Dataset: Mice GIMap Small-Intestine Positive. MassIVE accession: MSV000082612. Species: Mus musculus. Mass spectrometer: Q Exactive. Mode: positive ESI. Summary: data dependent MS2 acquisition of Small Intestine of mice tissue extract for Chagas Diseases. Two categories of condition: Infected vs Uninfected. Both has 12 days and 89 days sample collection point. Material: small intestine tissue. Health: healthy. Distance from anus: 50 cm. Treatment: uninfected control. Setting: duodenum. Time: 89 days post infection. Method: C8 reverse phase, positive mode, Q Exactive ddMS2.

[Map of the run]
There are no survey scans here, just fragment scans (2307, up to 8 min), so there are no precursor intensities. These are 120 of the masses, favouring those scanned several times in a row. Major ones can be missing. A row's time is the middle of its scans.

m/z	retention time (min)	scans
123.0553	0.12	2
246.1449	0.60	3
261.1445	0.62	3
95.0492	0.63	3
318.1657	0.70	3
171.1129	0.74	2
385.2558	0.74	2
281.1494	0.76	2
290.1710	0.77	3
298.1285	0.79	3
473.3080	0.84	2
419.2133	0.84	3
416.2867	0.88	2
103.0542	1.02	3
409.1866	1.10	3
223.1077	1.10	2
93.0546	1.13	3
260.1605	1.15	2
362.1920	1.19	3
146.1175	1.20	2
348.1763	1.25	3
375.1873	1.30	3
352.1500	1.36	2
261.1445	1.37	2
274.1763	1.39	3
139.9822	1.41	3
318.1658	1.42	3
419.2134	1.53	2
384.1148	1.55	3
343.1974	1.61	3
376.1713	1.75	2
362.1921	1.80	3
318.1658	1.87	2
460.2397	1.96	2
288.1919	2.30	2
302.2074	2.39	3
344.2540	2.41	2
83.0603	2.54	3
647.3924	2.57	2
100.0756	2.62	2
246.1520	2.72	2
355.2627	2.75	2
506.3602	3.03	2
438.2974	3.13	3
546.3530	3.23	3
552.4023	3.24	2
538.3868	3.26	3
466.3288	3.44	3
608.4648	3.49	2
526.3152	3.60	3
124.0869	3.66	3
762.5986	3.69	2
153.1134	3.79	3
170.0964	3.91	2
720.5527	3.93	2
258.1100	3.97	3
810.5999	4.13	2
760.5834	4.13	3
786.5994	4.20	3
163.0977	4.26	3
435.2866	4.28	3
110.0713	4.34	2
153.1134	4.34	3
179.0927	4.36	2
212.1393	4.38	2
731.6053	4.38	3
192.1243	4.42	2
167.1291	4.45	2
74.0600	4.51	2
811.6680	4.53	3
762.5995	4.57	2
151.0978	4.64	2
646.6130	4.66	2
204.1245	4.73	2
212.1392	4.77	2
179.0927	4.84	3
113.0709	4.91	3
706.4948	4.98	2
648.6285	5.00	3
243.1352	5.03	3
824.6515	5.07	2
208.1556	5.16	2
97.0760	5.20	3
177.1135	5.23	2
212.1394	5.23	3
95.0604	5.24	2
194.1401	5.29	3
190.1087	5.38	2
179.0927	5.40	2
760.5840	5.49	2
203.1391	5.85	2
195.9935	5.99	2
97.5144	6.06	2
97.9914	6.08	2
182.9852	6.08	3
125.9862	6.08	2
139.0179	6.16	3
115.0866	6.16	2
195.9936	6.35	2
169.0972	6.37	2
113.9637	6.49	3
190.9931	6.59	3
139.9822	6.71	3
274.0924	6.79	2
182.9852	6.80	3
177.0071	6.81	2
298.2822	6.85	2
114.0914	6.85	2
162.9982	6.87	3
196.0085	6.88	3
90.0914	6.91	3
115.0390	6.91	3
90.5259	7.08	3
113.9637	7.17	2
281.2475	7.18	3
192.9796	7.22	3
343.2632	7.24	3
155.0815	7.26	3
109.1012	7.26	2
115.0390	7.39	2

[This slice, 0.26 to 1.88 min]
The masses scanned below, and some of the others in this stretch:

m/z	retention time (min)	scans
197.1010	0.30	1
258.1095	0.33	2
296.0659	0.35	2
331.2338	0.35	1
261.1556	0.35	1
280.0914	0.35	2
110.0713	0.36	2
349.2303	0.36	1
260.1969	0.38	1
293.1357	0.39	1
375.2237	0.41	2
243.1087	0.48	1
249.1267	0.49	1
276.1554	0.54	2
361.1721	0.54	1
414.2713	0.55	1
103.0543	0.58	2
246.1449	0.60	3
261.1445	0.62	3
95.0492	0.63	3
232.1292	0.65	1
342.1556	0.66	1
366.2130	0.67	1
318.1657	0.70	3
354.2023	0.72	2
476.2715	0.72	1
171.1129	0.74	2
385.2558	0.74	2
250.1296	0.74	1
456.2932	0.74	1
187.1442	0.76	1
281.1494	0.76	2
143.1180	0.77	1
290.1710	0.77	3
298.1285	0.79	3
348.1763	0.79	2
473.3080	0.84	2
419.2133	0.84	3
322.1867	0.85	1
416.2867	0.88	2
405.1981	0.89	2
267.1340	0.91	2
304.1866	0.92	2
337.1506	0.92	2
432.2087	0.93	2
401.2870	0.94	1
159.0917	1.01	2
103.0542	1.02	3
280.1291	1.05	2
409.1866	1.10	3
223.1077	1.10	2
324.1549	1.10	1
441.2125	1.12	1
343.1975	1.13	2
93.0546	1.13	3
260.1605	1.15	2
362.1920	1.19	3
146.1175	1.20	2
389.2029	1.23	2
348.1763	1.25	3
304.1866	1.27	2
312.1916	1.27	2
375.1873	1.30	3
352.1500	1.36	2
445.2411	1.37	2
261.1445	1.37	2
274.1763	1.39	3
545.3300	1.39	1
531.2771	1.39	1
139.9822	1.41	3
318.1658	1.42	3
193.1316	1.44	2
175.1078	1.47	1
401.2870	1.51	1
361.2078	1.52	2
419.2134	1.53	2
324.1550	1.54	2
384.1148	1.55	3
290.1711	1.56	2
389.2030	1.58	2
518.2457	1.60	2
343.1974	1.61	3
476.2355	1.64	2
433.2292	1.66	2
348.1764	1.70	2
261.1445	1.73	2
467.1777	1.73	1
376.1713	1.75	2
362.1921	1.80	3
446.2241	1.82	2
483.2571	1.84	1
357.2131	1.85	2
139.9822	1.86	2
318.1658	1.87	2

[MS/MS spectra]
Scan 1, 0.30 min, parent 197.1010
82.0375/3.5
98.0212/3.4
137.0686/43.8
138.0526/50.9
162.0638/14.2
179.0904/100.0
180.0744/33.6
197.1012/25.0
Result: Neutral formula C6H14N4O2 ([M+Na]+); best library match Arginine, SMILES N(CCCC(N)C(=O)O)C(=N)N.
Fragment ions: 137.0686 = C5H10N2NaO+ (loss of CH4N2O); 138.0526 = C5H9NNaO2+ (loss of CH5N3); 179.0904 = C6H12N4NaO+ (loss of H2O); 180.0744 = C6H11N3NaO2+ (loss of NH3); 197.1012 = precursor

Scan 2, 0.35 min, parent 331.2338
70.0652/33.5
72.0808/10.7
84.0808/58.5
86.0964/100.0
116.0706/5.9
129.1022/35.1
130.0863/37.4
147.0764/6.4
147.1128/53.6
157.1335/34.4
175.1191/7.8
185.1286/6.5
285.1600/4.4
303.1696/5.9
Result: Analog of isoleucylisoleucyllysine (CCC(C)C(N)C(=O)NC(C(=O)NC(CCCCN)C(=O)O)C(C)CC); mass difference -42.0470, -C3H6. Likely C15H30N4O4, observed as [M+H]+. Treat the relationship as a lead only.
Fragment ions: 70.0652 = C4H8N+; 72.0808 = C4H10N+; 84.0808 = C5H10N+; 86.0964 = C5H12N+; 116.0706 = C5H10NO2+; 129.1022 = C6H13N2O+; 130.0863 = C6H12NO2+; 147.1128 = C6H15N2O2+; 157.1335 = C8H17N2O+; 185.1286 = C9H17N2O2+

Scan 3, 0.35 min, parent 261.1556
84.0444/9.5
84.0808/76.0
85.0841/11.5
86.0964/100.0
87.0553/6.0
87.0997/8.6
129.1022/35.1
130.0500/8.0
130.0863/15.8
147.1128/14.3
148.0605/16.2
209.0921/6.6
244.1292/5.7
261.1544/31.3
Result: C10H21N4O4+; most likely C10H20N4O4 as [M+H]+. No structure assigned.
Fragment ions: 84.0444 = C4H6NO+; 84.0808 = C5H10N+; 86.0964 = C5H12N+; 87.0553 = C3H7N2O+; 129.1022 = C6H13N2O+; 130.0500 = C5H8NO3+; 130.0863 = C6H12NO2+; 147.1128 = C6H15N2O2+; 148.0605 = C5H10NO4+; 244.1292 = C10H18N3O4+ (loss of NH3); 261.1544 = precursor
Candidates for C10H20N4O4 [M+H]+, with the chance of each: Asparaginyl-Lysine, NCCCCC(NC(=O)C(N)CC(N)=O)C(=O)O 0.26; glycylglycyllysine, NCCCCC(NC(=O)CNC(=O)CN)C(=O)O 0.04; none of these 0.70

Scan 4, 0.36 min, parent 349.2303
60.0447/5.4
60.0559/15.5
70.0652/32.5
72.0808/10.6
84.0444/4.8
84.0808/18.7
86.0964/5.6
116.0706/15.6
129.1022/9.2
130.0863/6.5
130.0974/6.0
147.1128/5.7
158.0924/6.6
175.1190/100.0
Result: Appears at about the same time as scan 1, and together they fit one molecule, C6H14N4O2, as [M+Na]+ there and [2M+H]+ here. So this ion is probably C12H29N8O4+.
Fragment ions: 60.0447 = C2H6NO+; 70.0652 = C4H8N+; 72.0808 = C4H10N+; 84.0444 = C4H6NO+; 84.0808 = C5H10N+; 86.0964 = C5H12N+; 116.0706 = C5H10NO2+; 129.1022 = C6H13N2O+; 130.0863 = C6H12NO2+; 130.0974 = C5H12N3O+; 147.1128 = C6H15N2O2+; 158.0924 = C6H12N3O2+; 175.1190 = C6H15N4O2+

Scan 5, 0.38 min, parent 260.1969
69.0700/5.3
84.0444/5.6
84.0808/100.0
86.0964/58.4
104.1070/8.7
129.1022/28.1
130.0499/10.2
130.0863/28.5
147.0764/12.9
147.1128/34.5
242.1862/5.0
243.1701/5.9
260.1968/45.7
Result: [M+H]+ of C12H25N3O3: H-Lys-Leu-OH, CC(C)CC(NC(=O)C(N)CCCCN)C(=O)O, or an isomer much like it.
Fragment ions: 69.0700 = C5H9+; 84.0444 = C4H6NO+; 84.0808 = C5H10N+; 86.0964 = C5H12N+; 104.1070 = C5H14NO+; 129.1022 = C6H13N2O+; 130.0499 = C5H8NO3+; 130.0863 = C6H12NO2+; 147.0764 = C5H11N2O3+; 147.1128 = C6H15N2O2+; 242.1862 = C12H24N3O2+ (loss of H2O); 243.1701 = C12H23N2O3+ (loss of NH3); 260.1968 = precursor
Candidates for C12H25N3O3 [M+H]+, with the chance of each: H-Lys-Leu-OH, CC(C)CC(NC(=O)C(N)CCCCN)C(=O)O 0.47; Lysyl-Isoleucine, CCC(C)C(NC(=O)C(N)CCCCN)C(=O)O 0.04; none of these 0.49

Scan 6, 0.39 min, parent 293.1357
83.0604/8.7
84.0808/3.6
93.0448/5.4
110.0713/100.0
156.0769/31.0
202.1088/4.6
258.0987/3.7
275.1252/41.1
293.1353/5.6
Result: Likely His-his, NC(Cc1c[nH]cn1)C(=O)NC(Cc1c[nH]cn1)C(=O)O or a close isomer (C12H16N6O3, [M+H]+).
Fragment ions: 83.0604 = C4H7N2+; 93.0448 = C5H5N2+; 110.0713 = C5H8N3+; 156.0769 = C6H10N3O2+; 202.1088 = C10H12N5+ (loss of C2H5NO3); 275.1252 = C12H15N6O2+ (loss of H2O); 293.1353 = precursor

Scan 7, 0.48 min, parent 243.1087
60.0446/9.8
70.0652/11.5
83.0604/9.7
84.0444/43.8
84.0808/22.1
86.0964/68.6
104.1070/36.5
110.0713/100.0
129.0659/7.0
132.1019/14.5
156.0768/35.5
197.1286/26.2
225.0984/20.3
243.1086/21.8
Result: Ion formula C9H15N4O4+; adduct and structure open.
Fragment ions: 60.0446 = C2H6NO+; 70.0652 = C4H8N+; 83.0604 = C4H7N2+; 84.0444 = C4H6NO+; 84.0808 = C5H10N+; 86.0964 = C5H12N+; 110.0713 = C5H8N3+; 129.0659 = C5H9N2O2+; 132.1019 = C6H14NO2+; 156.0768 = C6H10N3O2+ (loss of C3H5NO2); 225.0984 = C9H13N4O3+ (loss of H2O); 243.1086 = precursor

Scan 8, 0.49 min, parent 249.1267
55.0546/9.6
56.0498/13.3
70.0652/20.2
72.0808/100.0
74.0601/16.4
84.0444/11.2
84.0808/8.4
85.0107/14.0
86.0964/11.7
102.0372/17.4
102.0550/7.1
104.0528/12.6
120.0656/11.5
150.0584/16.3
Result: C10H21N2O3S+; most likely C10H20N2O3S as [M+H]+. No structure assigned.
Fragment ions: 55.0546 = C4H7+; 56.0498 = C3H6N+; 70.0652 = C4H8N+; 72.0808 = C4H10N+; 74.0601 = C3H8NO+; 84.0444 = C4H6NO+; 84.0808 = C5H10N+; 85.0107 = C4H5S+; 86.0964 = C5H12N+; 102.0372 = C4H8NS+; 102.0550 = C4H8NO2+; 104.0528 = C4H10NS+; 120.0656 = C4H10NO3+; 150.0584 = C5H12NO2S+ (loss of C5H9NO)

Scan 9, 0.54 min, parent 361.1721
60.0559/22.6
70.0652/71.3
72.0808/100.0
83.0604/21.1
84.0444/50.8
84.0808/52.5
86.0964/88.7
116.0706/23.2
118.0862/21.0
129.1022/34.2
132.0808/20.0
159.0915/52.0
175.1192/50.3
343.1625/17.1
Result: C14H25N4O7+; most likely C14H24N4O7 as [M+H]+. No structure assigned.
Fragment ions: 70.0652 = C4H8N+; 72.0808 = C4H10N+; 83.0604 = C4H7N2+; 84.0444 = C4H6NO+; 84.0808 = C5H10N+; 86.0964 = C5H12N+; 116.0706 = C5H10NO2+; 118.0862 = C5H12NO2+; 129.1022 = C6H13N2O+; 132.0808 = C9H10N+; 159.0915 = C10H11N2+; 175.1192 = C6H15N4O2+; 343.1625 = C14H23N4O6+ (loss of H2O)

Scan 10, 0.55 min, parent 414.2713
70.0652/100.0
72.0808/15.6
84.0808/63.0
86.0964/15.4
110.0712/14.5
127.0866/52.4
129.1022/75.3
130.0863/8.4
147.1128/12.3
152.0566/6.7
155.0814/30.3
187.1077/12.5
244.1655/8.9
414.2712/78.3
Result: C19H36N5O5+; most likely C19H35N5O5 as [M+H]+. No structure assigned.
Fragment ions: 70.0652 = C4H8N+; 72.0808 = C4H10N+; 84.0808 = C5H10N+; 86.0964 = C5H12N+; 110.0712 = C5H8N3+; 127.0866 = C6H11N2O+; 129.1022 = C6H13N2O+; 130.0863 = C6H12NO2+; 147.1128 = C6H15N2O2+; 152.0566 = C5H6N5O+; 155.0814 = C7H11N2O2+; 187.1077 = C8H15N2O3+; 244.1655 = C11H22N3O3+; 414.2712 = precursor
Candidates for C19H35N5O5 [M+H]+, with the chance of each: CC(C)CC(N)C(=O)NCC(=O)N1CCCC1C(=O)NC(CCCCN)C(=O)O (in silico) 0.13; CCC(C)C(N)C(=O)NCC(=O)N1CCCC1C(=O)NC(CCCCN)C(=O)O (in silico) 0.06; none of these 0.81

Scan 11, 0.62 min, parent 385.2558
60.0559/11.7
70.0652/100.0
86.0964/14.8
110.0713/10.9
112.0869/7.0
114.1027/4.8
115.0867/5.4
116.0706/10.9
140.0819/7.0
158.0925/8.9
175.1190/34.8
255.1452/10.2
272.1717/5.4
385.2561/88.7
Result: C17H33N6O4+; most likely C17H32N6O4 as [M+H]+. No structure assigned.
Fragment ions: 70.0652 = C4H8N+; 86.0964 = C5H12N+; 110.0713 = C5H8N3+; 112.0869 = C5H10N3+; 114.1027 = C5H12N3+; 115.0867 = C5H11N2O+; 116.0706 = C5H10NO2+; 140.0819 = C6H10N3O+; 158.0925 = C6H12N3O2+; 175.1190 = C6H15N4O2+; 255.1452 = C11H19N4O3+; 272.1717 = C11H22N5O3+; 385.2561 = precursor
Candidates for C17H32N6O4 [M+H]+, with the chance of each: leucylprolylarginine, CC(C)CC(N)C(=O)N1CCCC1C(=O)NC(CCCN=C(N)N)C(=O)O 0.18; Ile-Pro-Arg, CCC(C)C(N)C(=O)N1CCCC1C(=O)NC(CCCN=C(N)N)C(=O)O 0.12; none of these 0.70

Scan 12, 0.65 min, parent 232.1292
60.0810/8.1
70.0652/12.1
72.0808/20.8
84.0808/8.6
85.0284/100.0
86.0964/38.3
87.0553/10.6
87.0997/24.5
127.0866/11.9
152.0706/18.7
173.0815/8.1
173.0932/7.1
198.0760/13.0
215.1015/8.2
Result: C9H18N3O4+; most likely C9H17N3O4 as [M+H]+. No structure assigned.
Fragment ions: 60.0810 = C3H10N+; 70.0652 = C4H8N+; 72.0808 = C4H10N+; 84.0808 = C5H10N+; 85.0284 = C4H5O2+; 86.0964 = C5H12N+; 87.0553 = C3H7N2O+; 127.0866 = C6H11N2O+; 152.0706 = C8H10NO2+; 173.0815 = C8H13O4+ (loss of CH5N3)
Candidates for C9H17N3O4 [M+H]+, with the chance of each: Asn-Val, CC(C)C(NC(=O)C(N)CC(N)=O)C(=O)O 0.41; none of these 0.59

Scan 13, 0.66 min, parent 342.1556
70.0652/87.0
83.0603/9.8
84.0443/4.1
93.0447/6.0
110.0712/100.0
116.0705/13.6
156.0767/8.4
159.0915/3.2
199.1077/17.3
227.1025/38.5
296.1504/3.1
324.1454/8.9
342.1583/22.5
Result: Ion formula C17H20N5O3+; adduct and structure open.
Fragment ions: 70.0652 = C4H8N+; 83.0603 = C4H7N2+; 84.0443 = C4H6NO+; 93.0447 = C5H5N2+; 110.0712 = C5H8N3+; 116.0705 = C5H10NO2+; 156.0767 = C6H10N3O2+; 199.1077 = C9H15N2O3+; 324.1454 = C17H18N5O2+ (loss of H2O); 342.1583 = precursor

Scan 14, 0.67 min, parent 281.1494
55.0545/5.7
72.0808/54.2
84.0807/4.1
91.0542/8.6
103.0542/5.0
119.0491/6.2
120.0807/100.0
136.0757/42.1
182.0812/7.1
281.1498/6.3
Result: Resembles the [M+H]+ spectrum of Valylphenylalanine (CC(C)C(N)C(=O)NC(Cc1ccccc1)C(=O)O, m/z 265.1547); the precursor differs by +O. Likely C14H20N2O4, observed as [M+H]+. The formula is firmer than the structure.
Fragment ions: 72.0808 = C4H10N+; 91.0542 = C7H7+; 103.0542 = C8H7+; 119.0491 = C8H7O+; 120.0807 = C8H10N+; 136.0757 = C8H10NO+; 182.0812 = C9H12NO3+ (loss of C5H9NO); 281.1498 = precursor

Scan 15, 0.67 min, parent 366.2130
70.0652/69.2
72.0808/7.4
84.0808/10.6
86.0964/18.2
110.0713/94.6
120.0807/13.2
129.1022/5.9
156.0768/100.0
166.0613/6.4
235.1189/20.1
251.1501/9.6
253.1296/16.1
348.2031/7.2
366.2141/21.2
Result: C17H28N5O4+; most likely C17H27N5O4 as [M+H]+. No structure assigned.
Fragment ions: 70.0652 = C4H8N+; 72.0808 = C4H10N+; 84.0808 = C5H10N+; 86.0964 = C5H12N+; 110.0713 = C5H8N3+; 120.0807 = C8H10N+; 129.1022 = C6H13N2O+; 156.0768 = C6H10N3O2+; 166.0613 = C7H8N3O2+; 235.1189 = C11H15N4O2+; 251.1501 = C12H19N4O2+; 253.1296 = C11H17N4O3+; 348.2031 = C17H26N5O3+ (loss of H2O); 366.2141 = precursor
Candidates for C17H27N5O4 [M+H]+, with the chance of each: CC(C)CC(N)C(=O)N1CCCC1C(=O)NC(Cc1cnc[nH]1)C(=O)O 0.49; CCC(C)C(N)C(=O)N1CCCC1C(=O)NC(Cc1cnc[nH]1)C(=O)O 0.06; none of these 0.45

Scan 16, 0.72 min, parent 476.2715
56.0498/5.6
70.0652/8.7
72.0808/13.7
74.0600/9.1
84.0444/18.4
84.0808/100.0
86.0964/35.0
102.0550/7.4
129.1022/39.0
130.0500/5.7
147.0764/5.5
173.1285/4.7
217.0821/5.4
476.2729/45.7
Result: Ion formula C20H38N5O8+; adduct and structure open.
Fragment ions: 56.0498 = C3H6N+; 70.0652 = C4H8N+; 72.0808 = C4H10N+; 74.0600 = C3H8NO+; 84.0444 = C4H6NO+; 84.0808 = C5H10N+; 86.0964 = C5H12N+; 102.0550 = C4H8NO2+; 129.1022 = C6H13N2O+; 130.0500 = C5H8NO3+; 147.0764 = C5H11N2O3+; 173.1285 = C8H17N2O2+; 217.0821 = C8H13N2O5+; 476.2729 = precursor

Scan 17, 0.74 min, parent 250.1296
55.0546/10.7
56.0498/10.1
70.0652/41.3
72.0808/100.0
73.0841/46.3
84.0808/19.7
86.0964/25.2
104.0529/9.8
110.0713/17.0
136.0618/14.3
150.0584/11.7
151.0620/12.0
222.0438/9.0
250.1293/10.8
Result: Ion formula C11H16N5O2+; adduct and structure open. This ion alone may not settle the call.
Fragment ions: 55.0546 = C4H7+; 56.0498 = C3H6N+; 70.0652 = C4H8N+; 72.0808 = C4H10N+; 84.0808 = C5H10N+; 86.0964 = C5H12N+; 110.0713 = C5H8N3+; 136.0618 = C5H6N5+; 151.0620 = C6H7N4O+ (loss of C5H9NO); 250.1293 = precursor

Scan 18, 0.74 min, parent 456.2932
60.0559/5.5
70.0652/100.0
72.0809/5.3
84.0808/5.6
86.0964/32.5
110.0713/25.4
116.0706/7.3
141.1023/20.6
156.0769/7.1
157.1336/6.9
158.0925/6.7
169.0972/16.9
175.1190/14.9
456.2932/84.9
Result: Ion formula C20H38N7O5+; adduct and structure open.
Fragment ions: 70.0652 = C4H8N+; 72.0809 = C4H10N+; 84.0808 = C5H10N+; 86.0964 = C5H12N+; 110.0713 = C5H8N3+; 116.0706 = C5H10NO2+; 141.1023 = C7H13N2O+; 156.0769 = C6H10N3O2+; 157.1336 = C8H17N2O+; 158.0925 = C6H12N3O2+; 169.0972 = C8H13N2O2+; 175.1190 = C6H15N4O2+; 456.2932 = precursor

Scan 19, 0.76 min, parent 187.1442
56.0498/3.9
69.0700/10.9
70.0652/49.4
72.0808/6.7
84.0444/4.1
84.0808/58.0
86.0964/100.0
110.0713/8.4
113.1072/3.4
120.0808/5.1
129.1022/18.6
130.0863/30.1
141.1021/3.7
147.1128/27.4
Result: Ion formula C9H19N2O2+; adduct and structure open.
Fragment ions: 69.0700 = C5H9+; 70.0652 = C4H8N+; 72.0808 = C4H10N+; 84.0444 = C4H6NO+; 84.0808 = C5H10N+; 86.0964 = C5H12N+; 120.0808 = C8H10N+; 129.1022 = C6H13N2O+ (loss of C3H6O); 130.0863 = C6H12NO2+ (loss of C3H7N); 147.1128 = C6H15N2O2+ (loss of C3H4)

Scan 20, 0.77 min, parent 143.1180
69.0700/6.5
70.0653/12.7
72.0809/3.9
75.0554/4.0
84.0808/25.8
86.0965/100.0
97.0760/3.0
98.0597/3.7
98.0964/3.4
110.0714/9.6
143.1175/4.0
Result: Ion formula C7H15N2O+; adduct and structure open. May be an in-source fragment.
Fragment ions: 69.0700 = C5H9+ (loss of C2H6N2O); 70.0653 = C4H8N+ (loss of C3H7NO); 84.0808 = C5H10N+ (loss of C2H5NO); 86.0965 = C5H12N+ (loss of C2H3NO); 143.1175 = precursor

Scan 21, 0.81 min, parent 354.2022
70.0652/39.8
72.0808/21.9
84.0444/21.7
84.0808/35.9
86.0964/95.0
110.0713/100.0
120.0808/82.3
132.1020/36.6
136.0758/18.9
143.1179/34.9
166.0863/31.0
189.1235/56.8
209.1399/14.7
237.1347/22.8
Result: Tentative composition C17H28N3O5+.
Fragment ions: 70.0652 = C4H8N+; 72.0808 = C4H10N+; 84.0444 = C4H6NO+; 84.0808 = C5H10N+; 86.0964 = C5H12N+; 110.0713 = C5H8N3+; 120.0808 = C8H10N+; 132.1020 = C6H14NO2+; 136.0758 = C8H10NO+; 143.1179 = C7H15N2O+; 166.0863 = C9H12NO2+; 189.1235 = C8H17N2O3+

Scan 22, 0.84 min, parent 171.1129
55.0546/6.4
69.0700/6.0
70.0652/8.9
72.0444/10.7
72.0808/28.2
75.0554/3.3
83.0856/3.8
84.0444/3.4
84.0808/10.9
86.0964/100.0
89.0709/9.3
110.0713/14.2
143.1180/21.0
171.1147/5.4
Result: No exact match. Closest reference: Gly-Ile, CCC(C)C(NC(=O)CN)C(=O)O ([M+H]+ 189.1234), shifted by -18.0106 (-H2O). That gives C8H15N2O2+. Treat the relationship as a lead only.
Fragment ions: 55.0546 = C4H7+; 69.0700 = C5H9+; 70.0652 = C4H8N+; 72.0808 = C4H10N+ (loss of C4H5NO2); 75.0554 = C2H7N2O+ (loss of C6H8O); 84.0444 = C4H6NO+ (loss of C4H9NO); 84.0808 = C5H10N+ (loss of C3H5NO2); 86.0964 = C5H12N+ (loss of C3H3NO2); 143.1180 = C7H15N2O+ (loss of CO); 171.1147 = precursor

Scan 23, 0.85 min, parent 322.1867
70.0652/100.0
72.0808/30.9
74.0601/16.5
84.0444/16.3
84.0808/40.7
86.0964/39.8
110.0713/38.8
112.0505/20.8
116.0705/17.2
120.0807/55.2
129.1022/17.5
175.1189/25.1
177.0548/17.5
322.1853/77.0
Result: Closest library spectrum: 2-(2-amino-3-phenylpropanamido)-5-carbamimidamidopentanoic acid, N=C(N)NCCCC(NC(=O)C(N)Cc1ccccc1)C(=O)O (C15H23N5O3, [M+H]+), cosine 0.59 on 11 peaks; too weak to name it. Formula candidates: C15H24N5O3+, score 0.13. Low-mass fragments fit 129.1022 C6H13N2O+, 120.0807 C8H10N+, 116.0705 C5H10NO2+, 112.0505 C4H6N3O+, 110.0713 C5H8N3+, 86.0964 C5H12N+, 84.0808 C5H10N+, 84.0444 C4H6NO+, 74.0601 C3H8NO+, 72.0808 C4H10N+, 70.0652 C4H8N+.

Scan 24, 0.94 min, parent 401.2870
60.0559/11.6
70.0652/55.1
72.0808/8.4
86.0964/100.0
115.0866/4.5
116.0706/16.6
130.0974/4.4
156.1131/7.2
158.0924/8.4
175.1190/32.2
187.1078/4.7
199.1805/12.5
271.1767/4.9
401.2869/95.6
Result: [M+H]+ of C18H36N6O4: isoleucylleucylarginine, CCC(C)C(N)C(=O)NC(CC(C)C)C(=O)NC(CCCN=C(N)N)C(=O)O, or an isomer much like it.
Fragment ions: 70.0652 = C4H8N+; 72.0808 = C4H10N+; 86.0964 = C5H12N+; 115.0866 = C5H11N2O+; 116.0706 = C5H10NO2+; 130.0974 = C5H12N3O+; 156.1131 = C7H14N3O+; 158.0924 = C6H12N3O2+; 175.1190 = C6H15N4O2+; 187.1078 = C8H15N2O3+; 199.1805 = C11H23N2O+; 271.1767 = C12H23N4O3+; 401.2869 = precursor

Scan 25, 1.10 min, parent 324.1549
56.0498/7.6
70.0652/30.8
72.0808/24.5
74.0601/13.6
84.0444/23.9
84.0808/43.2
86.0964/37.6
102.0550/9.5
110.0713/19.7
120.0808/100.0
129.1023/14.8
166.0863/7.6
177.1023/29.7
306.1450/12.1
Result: [M+H]+ of C15H21N3O5; a weak lead is Ala-Ser-Phe, CC(N)C(=O)NC(CO)C(=O)NC(Cc1ccccc1)C(=O)O or something close to it.
Fragment ions: 56.0498 = C3H6N+; 70.0652 = C4H8N+; 72.0808 = C4H10N+; 74.0601 = C3H8NO+; 84.0444 = C4H6NO+; 84.0808 = C5H10N+; 86.0964 = C5H12N+; 102.0550 = C4H8NO2+; 110.0713 = C5H8N3+; 120.0808 = C8H10N+; 129.1023 = C6H13N2O+; 166.0863 = C9H12NO2+; 177.1023 = C10H13N2O+; 306.1450 = C15H20N3O4+ (loss of H2O)
Candidates for C15H21N3O5 [M+H]+, with the chance of each: Ala-Ser-Phe, CC(N)C(=O)NC(CO)C(=O)NC(Cc1ccccc1)C(=O)O 0.15; Ala-Phe-Ser, CC(N)C(=O)NC(Cc1ccccc1)C(=O)NC(CO)C(=O)O 0.04; Gly-Thr-Phe, CC(O)C(NC(=O)CN)C(=O)NC(Cc1ccccc1)C(=O)O 0.03; Gly-Phe-Thr, CC(O)C(NC(=O)C(Cc1ccccc1)NC(=O)CN)C(=O)O 0.03; Ser-Ala-Phe, CC(NC(=O)C(N)CO)C(=O)NC(Cc1ccccc1)C(=O)O 0.03; none of these 0.72

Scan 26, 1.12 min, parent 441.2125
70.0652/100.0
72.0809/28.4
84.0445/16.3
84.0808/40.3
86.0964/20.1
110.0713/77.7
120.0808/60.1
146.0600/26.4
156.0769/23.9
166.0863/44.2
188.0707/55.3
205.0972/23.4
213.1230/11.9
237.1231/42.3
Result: C23H29N4O5+; most likely C23H28N4O5 as [M+H]+. No structure assigned.
Fragment ions: 70.0652 = C4H8N+; 72.0809 = C4H10N+; 84.0445 = C4H6NO+; 84.0808 = C5H10N+; 86.0964 = C5H12N+; 110.0713 = C5H8N3+; 120.0808 = C8H10N+; 146.0600 = C9H8NO+; 156.0769 = C6H10N3O2+; 166.0863 = C9H12NO2+; 188.0707 = C11H10NO2+; 205.0972 = C11H13N2O2+; 213.1230 = C10H17N2O3+; 237.1231 = C12H17N2O3+

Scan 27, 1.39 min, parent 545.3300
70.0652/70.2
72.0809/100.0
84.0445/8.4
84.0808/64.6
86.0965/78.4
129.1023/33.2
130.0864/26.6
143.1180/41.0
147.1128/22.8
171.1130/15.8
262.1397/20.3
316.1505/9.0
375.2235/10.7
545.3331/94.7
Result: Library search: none. Formula candidates: C24H45N6O8+, score 0.13. Low-mass fragments fit 171.1130 C8H15N2O2+, 147.1128 C6H15N2O2+, 143.1180 C7H15N2O+, 130.0864 C6H12NO2+, 129.1023 C6H13N2O+, 86.0965 C5H12N+, 84.0808 C5H10N+, 84.0445 C4H6NO+, 72.0809 C4H10N+, 70.0652 C4H8N+.

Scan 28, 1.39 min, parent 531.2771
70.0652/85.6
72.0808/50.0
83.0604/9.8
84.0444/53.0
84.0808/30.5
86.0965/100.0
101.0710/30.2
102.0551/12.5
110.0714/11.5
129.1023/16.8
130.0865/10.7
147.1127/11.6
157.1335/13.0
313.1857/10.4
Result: Tentative composition C22H39N6O9+. This ion alone may not settle the call.
Fragment ions: 70.0652 = C4H8N+; 72.0808 = C4H10N+; 83.0604 = C4H7N2+; 84.0444 = C4H6NO+; 84.0808 = C5H10N+; 86.0965 = C5H12N+; 101.0710 = C4H9N2O+; 102.0551 = C4H8NO2+; 110.0714 = C5H8N3+; 129.1023 = C6H13N2O+; 130.0865 = C6H12NO2+; 147.1127 = C6H15N2O2+; 157.1335 = C8H17N2O+; 313.1857 = C13H29O8+

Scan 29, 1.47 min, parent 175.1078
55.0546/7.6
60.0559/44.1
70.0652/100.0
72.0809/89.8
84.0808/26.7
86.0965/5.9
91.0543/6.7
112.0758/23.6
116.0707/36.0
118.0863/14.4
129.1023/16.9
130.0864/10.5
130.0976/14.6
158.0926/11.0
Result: C7H15N2O3+; most likely C7H14N2O3 as [M+H]+. No structure assigned.
Fragment ions: 55.0546 = C4H7+; 70.0652 = C4H8N+; 72.0809 = C4H10N+; 84.0808 = C5H10N+ (loss of C2H5NO3); 86.0965 = C5H12N+ (loss of C2H3NO3); 112.0758 = C6H10NO+ (loss of CH5NO2); 116.0707 = C5H10NO2+ (loss of C2H5NO); 118.0863 = C5H12NO2+ (loss of C2H3NO); 129.1023 = C6H13N2O+ (loss of CH2O2); 130.0864 = C6H12NO2+ (loss of CH3NO)
Candidates for C7H14N2O3 [M+H]+, with the chance of each: Gly-Val, CC(C)C(NC(=O)CN)C(=O)O 0.48; none of these 0.52

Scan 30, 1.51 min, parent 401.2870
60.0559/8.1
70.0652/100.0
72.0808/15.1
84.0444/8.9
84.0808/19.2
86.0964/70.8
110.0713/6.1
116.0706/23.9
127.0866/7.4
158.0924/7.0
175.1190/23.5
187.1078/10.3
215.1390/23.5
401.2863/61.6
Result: [M+H]+ of C18H36N6O4: isoleucylleucylarginine, CCC(C)C(N)C(=O)NC(CC(C)C)C(=O)NC(CCCN=C(N)N)C(=O)O, or an isomer much like it.
Fragment ions: 70.0652 = C4H8N+; 72.0808 = C4H10N+; 84.0444 = C4H6NO+; 84.0808 = C5H10N+; 86.0964 = C5H12N+; 110.0713 = C5H8N3+; 116.0706 = C5H10NO2+; 127.0866 = C6H11N2O+; 158.0924 = C6H12N3O2+; 175.1190 = C6H15N4O2+; 187.1078 = C8H15N2O3+; 215.1390 = C10H19N2O3+; 401.2863 = precursor

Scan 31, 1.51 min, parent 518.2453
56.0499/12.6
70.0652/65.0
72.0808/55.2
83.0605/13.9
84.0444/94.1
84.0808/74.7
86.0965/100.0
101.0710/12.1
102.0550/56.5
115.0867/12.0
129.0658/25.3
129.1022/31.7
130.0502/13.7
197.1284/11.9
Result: C21H36N5O10+; most likely C21H35N5O10 as [M+H]+. No structure assigned.
Fragment ions: 56.0499 = C3H6N+; 70.0652 = C4H8N+; 72.0808 = C4H10N+; 83.0605 = C4H7N2+; 84.0444 = C4H6NO+; 84.0808 = C5H10N+; 86.0965 = C5H12N+; 101.0710 = C4H9N2O+; 102.0550 = C4H8NO2+; 115.0867 = C5H11N2O+; 129.0658 = C5H9N2O2+; 129.1022 = C6H13N2O+; 130.0502 = C5H8NO3+; 197.1284 = C10H17N2O2+

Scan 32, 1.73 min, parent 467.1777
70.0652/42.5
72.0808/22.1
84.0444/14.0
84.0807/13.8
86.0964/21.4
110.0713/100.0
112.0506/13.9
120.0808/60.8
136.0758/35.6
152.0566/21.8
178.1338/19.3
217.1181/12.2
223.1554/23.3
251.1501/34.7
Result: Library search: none. Formula candidates: C20H27N4O9+, score 0.21; C21H31N4O4S2+, score 0.09. Low-mass fragments fit 136.0758 C8H10NO+, 120.0808 C8H10N+, 112.0506 C4H6N3O+, 110.0713 C5H8N3+, 86.0964 C5H12N+, 84.0807 C5H10N+, 84.0444 C4H6NO+, 72.0808 C4H10N+, 70.0652 C4H8N+.

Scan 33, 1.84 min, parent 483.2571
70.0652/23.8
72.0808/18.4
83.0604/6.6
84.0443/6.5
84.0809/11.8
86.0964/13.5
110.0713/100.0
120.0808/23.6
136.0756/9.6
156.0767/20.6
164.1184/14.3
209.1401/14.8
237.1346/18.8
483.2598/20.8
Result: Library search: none. Formula candidates: C21H35N6O7+, score 0.19. Low-mass fragments fit 164.1184 C9H14N3+, 156.0767 C6H10N3O2+, 136.0756 C8H10NO+, 120.0808 C8H10N+, 110.0713 C5H8N3+, 86.0964 C5H12N+, 84.0809 C5H10N+, 84.0443 C4H6NO+, 83.0604 C4H7N2+, 72.0808 C4H10N+, 70.0652 C4H8N+.

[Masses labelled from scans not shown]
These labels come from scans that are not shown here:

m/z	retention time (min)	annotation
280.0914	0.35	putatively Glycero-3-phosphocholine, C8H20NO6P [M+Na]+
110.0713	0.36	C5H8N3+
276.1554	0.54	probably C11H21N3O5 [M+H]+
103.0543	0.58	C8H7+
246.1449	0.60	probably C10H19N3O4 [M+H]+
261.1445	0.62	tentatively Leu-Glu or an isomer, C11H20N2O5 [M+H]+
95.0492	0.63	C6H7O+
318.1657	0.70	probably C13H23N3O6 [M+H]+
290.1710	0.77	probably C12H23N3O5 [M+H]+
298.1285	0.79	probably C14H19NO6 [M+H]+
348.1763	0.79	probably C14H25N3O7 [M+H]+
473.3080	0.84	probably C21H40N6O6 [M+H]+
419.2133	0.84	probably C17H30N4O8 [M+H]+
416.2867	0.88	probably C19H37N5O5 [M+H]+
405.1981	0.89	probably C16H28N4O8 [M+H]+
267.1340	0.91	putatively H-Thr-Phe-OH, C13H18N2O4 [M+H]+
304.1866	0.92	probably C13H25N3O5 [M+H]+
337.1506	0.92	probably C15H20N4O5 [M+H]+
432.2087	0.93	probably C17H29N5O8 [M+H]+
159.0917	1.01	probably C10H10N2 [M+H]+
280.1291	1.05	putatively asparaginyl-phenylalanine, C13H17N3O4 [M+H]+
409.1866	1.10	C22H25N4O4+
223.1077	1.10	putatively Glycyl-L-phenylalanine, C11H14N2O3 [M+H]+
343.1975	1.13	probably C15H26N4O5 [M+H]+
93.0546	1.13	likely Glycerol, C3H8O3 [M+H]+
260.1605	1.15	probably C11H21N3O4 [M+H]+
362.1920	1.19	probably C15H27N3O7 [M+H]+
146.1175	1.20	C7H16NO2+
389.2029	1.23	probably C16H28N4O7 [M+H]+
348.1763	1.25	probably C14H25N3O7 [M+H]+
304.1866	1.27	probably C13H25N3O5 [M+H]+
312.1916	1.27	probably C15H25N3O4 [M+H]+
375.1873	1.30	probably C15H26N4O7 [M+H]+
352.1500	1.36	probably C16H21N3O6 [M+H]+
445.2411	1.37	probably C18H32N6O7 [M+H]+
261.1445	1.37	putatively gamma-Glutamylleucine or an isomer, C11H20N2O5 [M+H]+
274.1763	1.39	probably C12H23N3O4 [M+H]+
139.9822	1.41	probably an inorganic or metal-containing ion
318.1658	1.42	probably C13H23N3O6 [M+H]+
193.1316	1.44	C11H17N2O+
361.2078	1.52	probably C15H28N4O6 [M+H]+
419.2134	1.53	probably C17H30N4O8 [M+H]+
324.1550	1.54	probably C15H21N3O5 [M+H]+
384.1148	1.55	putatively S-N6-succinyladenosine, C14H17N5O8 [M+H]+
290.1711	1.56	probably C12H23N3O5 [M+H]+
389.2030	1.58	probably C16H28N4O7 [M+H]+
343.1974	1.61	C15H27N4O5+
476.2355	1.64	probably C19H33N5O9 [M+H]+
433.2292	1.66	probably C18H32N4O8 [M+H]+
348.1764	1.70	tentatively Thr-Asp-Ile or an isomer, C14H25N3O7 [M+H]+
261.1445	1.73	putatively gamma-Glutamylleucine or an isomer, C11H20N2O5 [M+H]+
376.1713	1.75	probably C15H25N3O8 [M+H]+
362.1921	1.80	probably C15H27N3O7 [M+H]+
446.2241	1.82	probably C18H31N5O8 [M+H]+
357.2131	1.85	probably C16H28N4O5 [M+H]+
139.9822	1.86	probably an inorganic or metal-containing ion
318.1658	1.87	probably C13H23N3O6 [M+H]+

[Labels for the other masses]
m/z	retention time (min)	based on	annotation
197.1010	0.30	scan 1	putatively Arginine, C6H14N4O2 [M+Na]+
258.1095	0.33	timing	probably [M+H]+ of the molecule that gives 280.0914 (putatively Glycero-3-phosphocholine)
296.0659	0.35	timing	probably [M+K]+ of the molecule that gives 280.0914 (putatively Glycero-3-phosphocholine)
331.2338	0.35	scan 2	probably C15H30N4O4 [M+H]+
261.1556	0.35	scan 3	probably C10H20N4O4 [M+H]+
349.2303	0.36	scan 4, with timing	probably [2M+H]+ of the molecule that gives 197.1010 (putatively Arginine)
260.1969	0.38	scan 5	H-Lys-Leu-OH or an isomer, C12H25N3O3 [M+H]+
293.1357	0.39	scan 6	likely His-his or an isomer, C12H16N6O3 [M+H]+
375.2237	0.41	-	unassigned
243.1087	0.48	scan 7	C9H15N4O4+
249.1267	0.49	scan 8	probably C10H20N2O3S [M+H]+
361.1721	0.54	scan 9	probably C14H24N4O7 [M+H]+
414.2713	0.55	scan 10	probably C19H35N5O5 [M+H]+
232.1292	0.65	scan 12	probably C9H17N3O4 [M+H]+
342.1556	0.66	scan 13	C17H20N5O3+
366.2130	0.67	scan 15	probably C17H27N5O4 [M+H]+
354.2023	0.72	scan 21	tentatively C17H28N3O5+
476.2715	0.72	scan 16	C20H38N5O8+
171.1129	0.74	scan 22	C8H15N2O2+
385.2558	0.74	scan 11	probably C17H32N6O4 [M+H]+
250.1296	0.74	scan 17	probably C11H16N5O2+
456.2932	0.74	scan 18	C20H38N7O5+
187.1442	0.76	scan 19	C9H19N2O2+
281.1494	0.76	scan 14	probably C14H20N2O4 [M+H]+
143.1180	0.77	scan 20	C7H15N2O+
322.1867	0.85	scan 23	unassigned
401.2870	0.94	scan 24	isoleucylleucylarginine or an isomer, C18H36N6O4 [M+H]+
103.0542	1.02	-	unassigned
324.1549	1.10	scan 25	tentatively Ala-Ser-Phe or an isomer, C15H21N3O5 [M+H]+
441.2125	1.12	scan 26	probably C23H28N4O5 [M+H]+
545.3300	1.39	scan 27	unassigned
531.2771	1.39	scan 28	tentatively C22H39N6O9+
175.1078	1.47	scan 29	probably C7H14N2O3 [M+H]+
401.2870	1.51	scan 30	isoleucylleucylarginine or an isomer, C18H36N6O4 [M+H]+
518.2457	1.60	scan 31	probably C21H35N5O10 [M+H]+
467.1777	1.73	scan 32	unassigned
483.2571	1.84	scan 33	unassigned

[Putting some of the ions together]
- At 0.30 min, 2 masses probably come from one molecule, putatively Arginine (C6H14N4O2): 197.1010 [M+Na]+ and 349.2303 [2M+H]+.
- At 0.35 min, 3 masses probably come from one molecule, putatively Glycero-3-phosphocholine (C8H20NO6P): 280.0914 [M+Na]+, 258.1095 [M+H]+ and 296.0659 [M+K]+.